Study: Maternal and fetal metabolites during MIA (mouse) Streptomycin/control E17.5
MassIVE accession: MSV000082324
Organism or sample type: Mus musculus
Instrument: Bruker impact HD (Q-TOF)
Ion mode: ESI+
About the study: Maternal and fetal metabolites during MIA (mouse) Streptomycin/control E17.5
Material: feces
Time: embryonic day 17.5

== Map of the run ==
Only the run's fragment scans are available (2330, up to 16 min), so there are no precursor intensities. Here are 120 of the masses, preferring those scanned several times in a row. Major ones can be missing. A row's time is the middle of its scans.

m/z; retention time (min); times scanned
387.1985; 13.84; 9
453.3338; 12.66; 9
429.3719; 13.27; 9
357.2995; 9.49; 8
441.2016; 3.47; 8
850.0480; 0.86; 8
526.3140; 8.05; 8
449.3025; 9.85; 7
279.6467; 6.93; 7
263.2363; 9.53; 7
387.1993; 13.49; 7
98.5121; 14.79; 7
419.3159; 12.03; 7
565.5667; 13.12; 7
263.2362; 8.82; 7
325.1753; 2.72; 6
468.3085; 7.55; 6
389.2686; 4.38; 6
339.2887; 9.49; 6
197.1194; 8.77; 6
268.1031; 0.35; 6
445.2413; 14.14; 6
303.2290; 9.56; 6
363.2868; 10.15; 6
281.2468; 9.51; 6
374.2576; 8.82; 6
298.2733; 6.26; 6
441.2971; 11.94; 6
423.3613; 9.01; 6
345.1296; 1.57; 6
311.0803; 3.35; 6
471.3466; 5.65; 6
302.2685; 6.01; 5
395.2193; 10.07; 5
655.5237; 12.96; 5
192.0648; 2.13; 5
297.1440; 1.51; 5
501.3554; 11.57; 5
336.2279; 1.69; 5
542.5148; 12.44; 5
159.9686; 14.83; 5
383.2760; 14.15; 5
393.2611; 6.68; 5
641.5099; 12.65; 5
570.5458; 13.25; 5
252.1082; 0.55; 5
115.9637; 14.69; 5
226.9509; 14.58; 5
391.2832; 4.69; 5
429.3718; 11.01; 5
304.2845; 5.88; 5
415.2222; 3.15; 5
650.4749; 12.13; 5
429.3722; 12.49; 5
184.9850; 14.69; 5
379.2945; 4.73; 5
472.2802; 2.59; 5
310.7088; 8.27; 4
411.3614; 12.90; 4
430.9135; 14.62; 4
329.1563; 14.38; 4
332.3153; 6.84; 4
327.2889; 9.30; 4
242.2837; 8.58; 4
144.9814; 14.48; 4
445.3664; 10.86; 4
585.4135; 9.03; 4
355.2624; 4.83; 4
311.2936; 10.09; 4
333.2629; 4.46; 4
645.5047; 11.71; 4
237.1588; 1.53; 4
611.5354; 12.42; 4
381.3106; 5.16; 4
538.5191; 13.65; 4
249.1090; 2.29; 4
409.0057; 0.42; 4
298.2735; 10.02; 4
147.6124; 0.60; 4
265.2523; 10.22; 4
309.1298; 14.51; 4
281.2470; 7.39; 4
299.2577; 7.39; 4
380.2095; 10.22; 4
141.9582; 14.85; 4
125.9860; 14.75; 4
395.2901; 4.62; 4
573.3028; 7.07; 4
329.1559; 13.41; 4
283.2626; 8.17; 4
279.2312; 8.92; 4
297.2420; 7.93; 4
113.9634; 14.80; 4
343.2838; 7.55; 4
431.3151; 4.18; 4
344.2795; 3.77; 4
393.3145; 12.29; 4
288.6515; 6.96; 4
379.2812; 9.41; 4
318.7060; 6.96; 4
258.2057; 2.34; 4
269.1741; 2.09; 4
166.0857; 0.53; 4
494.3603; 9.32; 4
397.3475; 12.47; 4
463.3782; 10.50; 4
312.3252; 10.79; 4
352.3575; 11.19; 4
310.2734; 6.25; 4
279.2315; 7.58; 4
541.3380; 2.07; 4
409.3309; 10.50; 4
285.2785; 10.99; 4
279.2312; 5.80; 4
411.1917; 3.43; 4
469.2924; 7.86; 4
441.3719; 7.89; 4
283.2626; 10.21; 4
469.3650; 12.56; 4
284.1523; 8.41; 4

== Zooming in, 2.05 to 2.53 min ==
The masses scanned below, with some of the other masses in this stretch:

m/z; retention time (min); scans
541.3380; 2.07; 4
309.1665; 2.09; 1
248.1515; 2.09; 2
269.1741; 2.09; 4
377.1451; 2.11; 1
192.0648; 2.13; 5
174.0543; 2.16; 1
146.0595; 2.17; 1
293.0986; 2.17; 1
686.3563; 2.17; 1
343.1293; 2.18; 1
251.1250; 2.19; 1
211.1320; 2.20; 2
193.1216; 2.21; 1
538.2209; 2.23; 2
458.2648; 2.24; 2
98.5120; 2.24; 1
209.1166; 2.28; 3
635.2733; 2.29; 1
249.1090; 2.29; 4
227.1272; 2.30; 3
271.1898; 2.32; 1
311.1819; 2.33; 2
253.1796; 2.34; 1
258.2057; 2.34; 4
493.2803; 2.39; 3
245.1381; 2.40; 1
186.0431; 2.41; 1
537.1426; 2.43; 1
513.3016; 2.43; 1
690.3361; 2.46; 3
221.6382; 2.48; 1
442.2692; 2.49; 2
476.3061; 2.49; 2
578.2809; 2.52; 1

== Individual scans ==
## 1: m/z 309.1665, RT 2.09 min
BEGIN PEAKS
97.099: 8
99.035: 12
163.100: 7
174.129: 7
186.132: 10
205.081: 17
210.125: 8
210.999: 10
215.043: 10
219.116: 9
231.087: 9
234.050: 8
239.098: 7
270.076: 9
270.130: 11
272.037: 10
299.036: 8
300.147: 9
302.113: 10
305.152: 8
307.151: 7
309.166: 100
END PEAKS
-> Ion formula probably C15H26NaO5+. Another ion of the same compound would help confirm this.

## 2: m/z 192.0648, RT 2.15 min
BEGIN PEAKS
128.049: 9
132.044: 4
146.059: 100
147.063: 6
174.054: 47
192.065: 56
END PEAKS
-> Ion formula C10H10NO3+; adduct and structure open. Confidence 1.00. Likely class: Indoles and derivatives.
Peak assignments: 128.049 C9H6N+ | 132.044 C8H6NO+ | 146.059 C9H8NO+ | 174.054 C10H8NO2+ | 192.065 C10H10NO3+ (precursor)

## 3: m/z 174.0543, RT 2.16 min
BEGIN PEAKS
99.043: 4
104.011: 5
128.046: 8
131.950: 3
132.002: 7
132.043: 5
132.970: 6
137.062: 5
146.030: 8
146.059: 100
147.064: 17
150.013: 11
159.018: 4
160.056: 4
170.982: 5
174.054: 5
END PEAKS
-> C10H8NO2+; most likely C10H7NO2 as [M+H]+. No structure assigned. This scan alone may not settle the call. Confidence 0.77.
Peak assignments: 132.043 C8H6NO+ | 146.059 C9H8NO+ | 174.054 C10H8NO2+ (precursor)
Ranked candidates for C10H7NO2 [M+H]+: 2-quinolinecarboxylic acid, O=C(O)c1ccc2ccccc2n1, p=34% | other, p=66%

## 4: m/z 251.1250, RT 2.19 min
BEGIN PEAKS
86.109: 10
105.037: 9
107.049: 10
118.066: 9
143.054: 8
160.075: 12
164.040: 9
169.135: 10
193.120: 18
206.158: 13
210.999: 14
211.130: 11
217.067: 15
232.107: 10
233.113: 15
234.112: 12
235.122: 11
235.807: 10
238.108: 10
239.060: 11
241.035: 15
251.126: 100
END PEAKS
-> Ion formula probably C12H20NaO4+.

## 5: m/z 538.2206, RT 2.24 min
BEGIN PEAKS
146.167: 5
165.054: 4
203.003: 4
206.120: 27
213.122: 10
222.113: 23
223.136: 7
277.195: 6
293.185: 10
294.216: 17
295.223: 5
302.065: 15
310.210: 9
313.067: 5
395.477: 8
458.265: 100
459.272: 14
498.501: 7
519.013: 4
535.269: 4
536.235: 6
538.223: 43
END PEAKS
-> C25H36N3O8S+; most likely C25H35N3O8S as [M+H]+. No structure assigned. Confidence 0.81.
Peak assignments: 165.054 C9H9O3+ | 206.120 C9H20NO2S+ | 213.122 C10H17N2O3+ | 222.113 C12H16NO3+ | 223.136 C10H23O3S+ | 277.195 C21H25+ | 293.185 C16H25N2O3+ | 294.216 C16H28N3O2+ | 310.210 C16H28N3O3+ | 313.067 C12H13N2O8+ | 458.265 C25H36N3O5+ | 538.223 C25H36N3O8S+ (precursor)

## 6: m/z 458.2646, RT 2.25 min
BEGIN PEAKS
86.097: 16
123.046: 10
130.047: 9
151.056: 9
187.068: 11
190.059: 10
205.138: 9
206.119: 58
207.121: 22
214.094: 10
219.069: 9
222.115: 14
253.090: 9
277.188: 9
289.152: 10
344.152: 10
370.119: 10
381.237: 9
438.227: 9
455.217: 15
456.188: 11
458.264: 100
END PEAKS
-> Ion formula C25H36N3O5+; adduct and structure open. This scan alone may not settle the call.

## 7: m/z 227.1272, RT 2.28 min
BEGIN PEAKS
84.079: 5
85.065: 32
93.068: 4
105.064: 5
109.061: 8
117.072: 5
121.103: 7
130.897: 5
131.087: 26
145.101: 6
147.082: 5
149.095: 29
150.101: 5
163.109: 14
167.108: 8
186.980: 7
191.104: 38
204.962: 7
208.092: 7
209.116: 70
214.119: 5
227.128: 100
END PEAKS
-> Ion formula C12H19O4+; adduct and structure open. This scan alone may not settle the call.

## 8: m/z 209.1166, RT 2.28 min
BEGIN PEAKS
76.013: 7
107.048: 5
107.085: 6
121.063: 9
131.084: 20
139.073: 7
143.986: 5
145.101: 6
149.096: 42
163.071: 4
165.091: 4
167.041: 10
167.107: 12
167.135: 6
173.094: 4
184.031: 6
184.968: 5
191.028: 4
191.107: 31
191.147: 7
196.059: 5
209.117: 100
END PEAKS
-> Ion formula C12H17O3+; adduct and structure open. Confidence 0.99.
Peak assignments: 107.048 C7H7O+ | 107.085 C8H11+ | 121.063 C8H9O+ | 145.101 C11H13+ | 149.096 C10H13O+ | 165.091 C10H13O2+ | 167.107 C10H15O2+ | 191.107 C12H15O2+ | 209.117 C12H17O3+ (precursor)

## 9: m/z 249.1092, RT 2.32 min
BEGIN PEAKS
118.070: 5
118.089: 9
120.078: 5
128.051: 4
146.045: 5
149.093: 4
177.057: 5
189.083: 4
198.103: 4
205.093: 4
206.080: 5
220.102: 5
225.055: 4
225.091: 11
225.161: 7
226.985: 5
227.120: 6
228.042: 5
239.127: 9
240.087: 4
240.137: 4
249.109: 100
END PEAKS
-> Ion formula probably C12H18NaO4+. Another ion of the same compound would help confirm this.

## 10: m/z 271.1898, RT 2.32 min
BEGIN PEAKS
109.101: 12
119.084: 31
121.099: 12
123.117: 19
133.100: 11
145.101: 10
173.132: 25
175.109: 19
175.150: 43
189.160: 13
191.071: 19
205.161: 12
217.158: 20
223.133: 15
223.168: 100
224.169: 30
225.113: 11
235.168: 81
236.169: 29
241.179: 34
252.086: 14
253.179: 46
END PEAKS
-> C15H27O4+; most likely C15H26O4 as [M+H]+. No structure assigned. Confidence 0.78.
Peak assignments: 109.101 C8H13+ | 123.117 C9H15+ | 133.100 C10H13+ | 145.101 C11H13+ | 173.132 C13H17+ | 217.158 C15H21O+ | 223.133 C13H19O3+ | 223.168 C14H23O2+ | 235.168 C15H23O2+ | 241.179 C14H25O3+ | 253.179 C15H25O3+

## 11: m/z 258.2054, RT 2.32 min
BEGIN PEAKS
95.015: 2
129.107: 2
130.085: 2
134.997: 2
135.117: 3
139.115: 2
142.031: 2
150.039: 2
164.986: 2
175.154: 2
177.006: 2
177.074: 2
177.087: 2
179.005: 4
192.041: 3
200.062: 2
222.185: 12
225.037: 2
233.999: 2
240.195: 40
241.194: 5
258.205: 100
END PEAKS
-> C14H28NO3+; most likely C14H27NO3 as [M+H]+. No structure assigned. Confidence 0.84.
Peak assignments: 135.117 C10H15+ | 222.185 C14H24NO+ | 240.195 C14H26NO2+ | 258.205 C14H28NO3+ (precursor)

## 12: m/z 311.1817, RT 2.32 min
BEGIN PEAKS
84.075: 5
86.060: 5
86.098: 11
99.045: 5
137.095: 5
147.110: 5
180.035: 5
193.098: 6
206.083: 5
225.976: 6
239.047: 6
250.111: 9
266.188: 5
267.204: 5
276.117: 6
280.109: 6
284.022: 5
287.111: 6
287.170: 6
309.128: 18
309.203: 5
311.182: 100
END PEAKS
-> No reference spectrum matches. No confident formula. Low-mass fragments fit 86.060 C4H8NO+.

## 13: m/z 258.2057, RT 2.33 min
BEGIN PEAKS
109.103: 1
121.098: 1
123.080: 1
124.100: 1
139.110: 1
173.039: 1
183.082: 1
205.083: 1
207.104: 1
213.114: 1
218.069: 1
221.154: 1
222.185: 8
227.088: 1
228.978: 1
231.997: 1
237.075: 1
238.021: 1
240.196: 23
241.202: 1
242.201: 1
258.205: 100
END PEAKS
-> C14H28NO3+; most likely C14H27NO3 as [M+H]+. No structure assigned. This scan alone may not settle the call. Confidence 0.78.
Peak assignments: 222.185 C14H24NO+ | 240.196 C14H26NO2+ | 258.205 C14H28NO3+ (precursor)

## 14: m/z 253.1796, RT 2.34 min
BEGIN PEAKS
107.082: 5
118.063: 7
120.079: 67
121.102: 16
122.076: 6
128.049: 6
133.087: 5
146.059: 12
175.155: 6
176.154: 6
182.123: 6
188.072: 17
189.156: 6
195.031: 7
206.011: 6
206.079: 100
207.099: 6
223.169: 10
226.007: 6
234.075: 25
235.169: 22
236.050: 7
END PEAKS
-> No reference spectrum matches. No confident formula. Neutral losses: H2O to 235.169, CH2O to 223.169.

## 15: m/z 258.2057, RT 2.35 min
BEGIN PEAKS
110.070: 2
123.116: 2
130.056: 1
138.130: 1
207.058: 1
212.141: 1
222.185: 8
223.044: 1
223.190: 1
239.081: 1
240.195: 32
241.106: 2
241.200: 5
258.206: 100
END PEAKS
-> C14H28NO3+; most likely C14H27NO3 as [M+H]+. No structure assigned. This scan alone may not settle the call. Confidence 0.78.
Peak assignments: 123.116 C9H15+ | 222.185 C14H24NO+ | 240.195 C14H26NO2+ | 258.206 C14H28NO3+ (precursor)

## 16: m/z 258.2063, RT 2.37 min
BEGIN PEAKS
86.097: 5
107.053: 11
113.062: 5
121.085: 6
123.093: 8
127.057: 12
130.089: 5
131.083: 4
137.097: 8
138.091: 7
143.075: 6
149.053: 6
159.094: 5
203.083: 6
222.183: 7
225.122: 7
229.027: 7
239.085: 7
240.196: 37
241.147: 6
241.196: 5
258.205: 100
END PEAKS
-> Ion formula probably C14H28NO3+.

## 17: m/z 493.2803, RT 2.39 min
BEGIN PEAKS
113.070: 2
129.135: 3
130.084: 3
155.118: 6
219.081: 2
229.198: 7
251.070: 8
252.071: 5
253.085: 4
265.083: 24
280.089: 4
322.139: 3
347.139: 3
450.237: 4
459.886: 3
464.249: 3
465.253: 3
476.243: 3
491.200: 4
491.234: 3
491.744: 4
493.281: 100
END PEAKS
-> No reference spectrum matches. No confident formula. Low-mass fragments fit 155.118 C8H15N2O+, 113.070 C5H9N2O+.

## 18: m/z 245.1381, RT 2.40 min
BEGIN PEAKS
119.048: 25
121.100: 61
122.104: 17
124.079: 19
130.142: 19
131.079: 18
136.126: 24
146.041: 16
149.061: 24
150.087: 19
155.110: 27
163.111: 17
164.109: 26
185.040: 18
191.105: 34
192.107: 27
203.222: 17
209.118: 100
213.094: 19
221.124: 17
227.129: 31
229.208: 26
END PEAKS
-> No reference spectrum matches. No confident formula. Neutral losses: 2 H2O to 209.118.

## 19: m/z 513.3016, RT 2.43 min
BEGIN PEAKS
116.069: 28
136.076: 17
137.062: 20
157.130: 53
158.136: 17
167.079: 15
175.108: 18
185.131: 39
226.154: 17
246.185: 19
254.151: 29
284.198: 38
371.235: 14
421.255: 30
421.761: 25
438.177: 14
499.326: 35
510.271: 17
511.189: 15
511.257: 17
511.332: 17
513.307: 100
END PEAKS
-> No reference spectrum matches. No confident formula. Low-mass fragments fit 136.076 C8H10NO+.

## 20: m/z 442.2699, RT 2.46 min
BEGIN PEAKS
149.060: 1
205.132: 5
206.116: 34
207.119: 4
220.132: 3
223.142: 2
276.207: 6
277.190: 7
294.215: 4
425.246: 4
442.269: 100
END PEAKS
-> C25H36N3O4+; most likely C25H35N3O4 as [M+H]+. No structure assigned. Confidence 0.87. Likely class: Phenols.
Peak assignments: 205.132 C12H17N2O+ | 206.116 C12H16NO2+ | 220.132 C13H18NO2+ | 276.207 C16H26N3O+ | 277.190 C16H25N2O2+ | 294.215 C16H28N3O2+ | 442.269 C25H36N3O4+ (precursor)
Ranked candidates for C25H35N3O4 [M+H]+: NCCCCN(CCCNC(=O)CCc1ccc(O)cc1)C(=O)CCc1ccc(O)cc1 (in silico), p=11% | O=C(CCc1ccc(O)cc1)NCCCCNCCCNC(=O)CCc1ccc(O)cc1 (in silico), p=5% | other, p=84%

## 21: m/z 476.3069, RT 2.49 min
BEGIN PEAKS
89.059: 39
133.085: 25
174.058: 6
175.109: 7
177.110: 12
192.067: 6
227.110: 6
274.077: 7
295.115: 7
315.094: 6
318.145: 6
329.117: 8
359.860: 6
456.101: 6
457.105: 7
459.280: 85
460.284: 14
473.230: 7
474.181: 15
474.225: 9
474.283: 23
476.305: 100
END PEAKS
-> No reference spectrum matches. Candidate ion formulas, none certain: C24H43N3NaO5+, score 0.09. Neutral losses: NH3 to 459.280. Low-mass fragments fit 89.059 C4H9O2+.

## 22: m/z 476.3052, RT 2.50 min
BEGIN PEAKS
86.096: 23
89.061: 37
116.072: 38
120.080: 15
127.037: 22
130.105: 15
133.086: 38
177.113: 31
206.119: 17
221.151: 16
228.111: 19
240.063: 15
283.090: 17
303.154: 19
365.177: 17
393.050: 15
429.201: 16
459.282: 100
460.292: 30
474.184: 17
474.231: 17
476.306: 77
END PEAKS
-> Ion formula probably C20H46NO11+.

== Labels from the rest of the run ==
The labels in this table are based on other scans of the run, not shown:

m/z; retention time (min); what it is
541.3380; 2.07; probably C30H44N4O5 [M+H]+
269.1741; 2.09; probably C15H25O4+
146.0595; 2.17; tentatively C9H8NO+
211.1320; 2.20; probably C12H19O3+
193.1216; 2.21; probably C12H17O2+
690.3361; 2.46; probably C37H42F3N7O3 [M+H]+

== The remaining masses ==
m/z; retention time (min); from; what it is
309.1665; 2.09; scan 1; tentatively C15H26NaO5+
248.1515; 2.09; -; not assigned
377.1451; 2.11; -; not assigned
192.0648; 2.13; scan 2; C10H10NO3+
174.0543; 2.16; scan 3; probably C10H7NO2 [M+H]+
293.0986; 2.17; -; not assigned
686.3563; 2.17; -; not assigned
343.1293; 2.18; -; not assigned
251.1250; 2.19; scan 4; tentatively C12H20NaO4+
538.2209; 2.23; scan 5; probably C25H35N3O8S [M+H]+
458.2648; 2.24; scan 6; probably C25H36N3O5+
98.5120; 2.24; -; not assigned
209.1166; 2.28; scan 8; C12H17O3+
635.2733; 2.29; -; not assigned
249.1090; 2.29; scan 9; tentatively C12H18NaO4+
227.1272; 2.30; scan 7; probably C12H19O4+
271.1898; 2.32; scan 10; probably C15H26O4 [M+H]+
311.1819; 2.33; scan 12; not assigned
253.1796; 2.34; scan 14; not assigned
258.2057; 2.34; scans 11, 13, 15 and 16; probably C14H27NO3 [M+H]+
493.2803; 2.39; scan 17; not assigned
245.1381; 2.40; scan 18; not assigned
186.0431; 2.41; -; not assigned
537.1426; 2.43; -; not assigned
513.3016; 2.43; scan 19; not assigned
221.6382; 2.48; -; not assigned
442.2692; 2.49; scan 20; probably C25H35N3O4 [M+H]+
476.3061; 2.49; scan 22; tentatively C20H46NO11+
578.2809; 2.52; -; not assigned